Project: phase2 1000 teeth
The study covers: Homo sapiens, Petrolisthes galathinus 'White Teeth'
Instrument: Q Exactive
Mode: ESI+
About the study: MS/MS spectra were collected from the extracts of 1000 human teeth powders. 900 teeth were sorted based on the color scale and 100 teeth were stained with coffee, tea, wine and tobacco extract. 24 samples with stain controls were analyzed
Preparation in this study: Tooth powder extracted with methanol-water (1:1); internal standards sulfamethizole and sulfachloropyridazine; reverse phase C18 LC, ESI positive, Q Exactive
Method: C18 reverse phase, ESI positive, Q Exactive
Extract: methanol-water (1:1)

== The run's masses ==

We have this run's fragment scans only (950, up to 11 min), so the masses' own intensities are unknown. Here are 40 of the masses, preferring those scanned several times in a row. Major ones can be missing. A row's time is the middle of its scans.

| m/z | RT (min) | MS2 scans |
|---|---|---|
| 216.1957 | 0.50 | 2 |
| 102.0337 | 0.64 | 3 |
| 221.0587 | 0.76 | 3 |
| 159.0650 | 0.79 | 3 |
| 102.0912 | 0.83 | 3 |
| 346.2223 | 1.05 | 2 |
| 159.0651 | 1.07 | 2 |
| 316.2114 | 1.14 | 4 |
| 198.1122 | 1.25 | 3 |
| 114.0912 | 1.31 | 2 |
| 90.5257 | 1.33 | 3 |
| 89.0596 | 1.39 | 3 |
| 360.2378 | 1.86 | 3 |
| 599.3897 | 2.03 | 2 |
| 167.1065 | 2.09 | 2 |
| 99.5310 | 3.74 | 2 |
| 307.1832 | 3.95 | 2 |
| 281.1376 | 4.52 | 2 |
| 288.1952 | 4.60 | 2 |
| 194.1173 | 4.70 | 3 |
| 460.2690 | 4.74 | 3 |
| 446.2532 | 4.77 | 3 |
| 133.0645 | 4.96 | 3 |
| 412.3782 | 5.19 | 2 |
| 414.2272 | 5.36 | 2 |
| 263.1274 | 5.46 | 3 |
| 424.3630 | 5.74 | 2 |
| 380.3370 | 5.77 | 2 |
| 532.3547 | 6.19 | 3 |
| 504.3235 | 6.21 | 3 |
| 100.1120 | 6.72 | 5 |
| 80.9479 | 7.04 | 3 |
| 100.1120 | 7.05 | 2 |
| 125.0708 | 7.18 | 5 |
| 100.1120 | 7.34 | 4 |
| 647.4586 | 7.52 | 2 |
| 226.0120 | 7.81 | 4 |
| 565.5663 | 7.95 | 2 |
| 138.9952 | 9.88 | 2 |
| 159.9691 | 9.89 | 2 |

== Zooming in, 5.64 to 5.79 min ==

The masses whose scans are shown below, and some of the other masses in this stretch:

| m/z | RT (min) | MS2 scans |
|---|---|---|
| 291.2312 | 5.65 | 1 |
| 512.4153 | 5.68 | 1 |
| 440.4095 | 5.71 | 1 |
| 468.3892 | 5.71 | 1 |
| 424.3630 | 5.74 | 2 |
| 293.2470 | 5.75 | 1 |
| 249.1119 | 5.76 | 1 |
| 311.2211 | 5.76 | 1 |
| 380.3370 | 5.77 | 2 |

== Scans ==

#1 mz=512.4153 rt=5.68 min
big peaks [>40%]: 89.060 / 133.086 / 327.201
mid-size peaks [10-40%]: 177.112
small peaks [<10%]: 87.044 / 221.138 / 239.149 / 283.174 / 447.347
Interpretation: Likely formula C26H54O8 ([M+NH4]+, ion C26H58NO8+).
Peaks:
  327.201 = C14H31O8+
  283.174 = C12H27O7+
  239.149 = C10H23O6+
  177.112 = C8H17O4+
  133.086 = C6H13O3+
  89.060 = C4H9O2+

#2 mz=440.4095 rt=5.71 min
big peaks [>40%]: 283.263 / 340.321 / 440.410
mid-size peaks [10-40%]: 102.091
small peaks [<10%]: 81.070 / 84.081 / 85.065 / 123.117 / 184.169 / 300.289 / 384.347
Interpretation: Likely formula C27H53NO3 ([M+H]+, ion C27H54NO3+). Class: Fatty Acyls.
Structure candidates for C27H53NO3 [M+H]+, most likely first:
  CCCCCCCCCCCCCCCC(=O)OCCN1C(C)(C)CC(O)CC1(C)C (in silico), p=0.20
  something else, p=0.80
Peaks:
  440.410 = C27H54NO3+ precursor
  340.321 = C21H42NO2+
  300.289 = C18H38NO2+
  283.263 = C18H35O2+
  123.117 = C9H15+
  102.091 = C5H12NO+
  85.065 = C5H9O+
  84.081 = C5H10N+

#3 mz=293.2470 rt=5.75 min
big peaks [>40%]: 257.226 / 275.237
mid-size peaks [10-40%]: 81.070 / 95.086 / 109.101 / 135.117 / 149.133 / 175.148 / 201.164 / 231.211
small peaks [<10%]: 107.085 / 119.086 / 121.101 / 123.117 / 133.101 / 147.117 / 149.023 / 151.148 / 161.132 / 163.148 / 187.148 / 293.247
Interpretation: Likely formula C19H32O2 ([M+H]+, ion C19H33O2+).
Peaks:
  293.247 = C19H33O2+ precursor
  275.237 = C19H31O+ (H2O lost)
  257.226 = C19H29+ (2 H2O lost)
  231.211 = C17H27+ (C2H6O2 lost)
  175.148 = C13H19+
  163.148 = C12H19+
  161.132 = C12H17+
  151.148 = C11H19+
  149.133 = C11H17+
  147.117 = C11H15+
  135.117 = C10H15+
  133.101 = C10H13+
  123.117 = C9H15+
  121.101 = C9H13+
  119.086 = C9H11+
  109.101 = C8H13+
  107.085 = C8H11+
  95.086 = C7H11+
  81.070 = C6H9+

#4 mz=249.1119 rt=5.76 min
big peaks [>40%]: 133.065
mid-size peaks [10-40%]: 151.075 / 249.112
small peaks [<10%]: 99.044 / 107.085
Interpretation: The ion is C14H17O4+.
Peaks:
  249.112 = C14H17O4+ precursor
  151.075 = C9H11O2+ (C5H6O2 lost)
  133.065 = C9H9O+
  107.085 = C8H11+
  99.044 = C5H7O2+

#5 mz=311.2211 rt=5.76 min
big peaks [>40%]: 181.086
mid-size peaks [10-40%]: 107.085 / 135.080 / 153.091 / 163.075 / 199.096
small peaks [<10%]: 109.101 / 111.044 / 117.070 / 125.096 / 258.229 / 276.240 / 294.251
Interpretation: The ion is C18H31O4+.
Peaks:
  199.096 = C10H15O4+
  181.086 = C10H13O3+
  163.075 = C10H11O2+
  153.091 = C9H13O2+
  135.080 = C9H11O+
  125.096 = C8H13O+
  109.101 = C8H13+
  107.085 = C8H11+

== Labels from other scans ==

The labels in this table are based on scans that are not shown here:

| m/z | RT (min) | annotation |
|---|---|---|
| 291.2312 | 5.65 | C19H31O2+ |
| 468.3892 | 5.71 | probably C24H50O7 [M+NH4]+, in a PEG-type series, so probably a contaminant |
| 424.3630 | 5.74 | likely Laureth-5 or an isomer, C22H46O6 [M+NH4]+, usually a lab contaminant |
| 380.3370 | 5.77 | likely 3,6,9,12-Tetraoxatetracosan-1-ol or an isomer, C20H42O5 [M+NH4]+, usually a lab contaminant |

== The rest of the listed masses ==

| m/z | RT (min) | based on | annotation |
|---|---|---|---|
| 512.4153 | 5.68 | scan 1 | probably C26H54O8 [M+NH4]+, in a PEG-type series, so probably a contaminant |
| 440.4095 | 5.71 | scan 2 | probably C27H53NO3 [M+H]+ |
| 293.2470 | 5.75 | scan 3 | probably C19H32O2 [M+H]+ |
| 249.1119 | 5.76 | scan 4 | C14H17O4+ |
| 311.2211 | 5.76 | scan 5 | C18H31O4+ |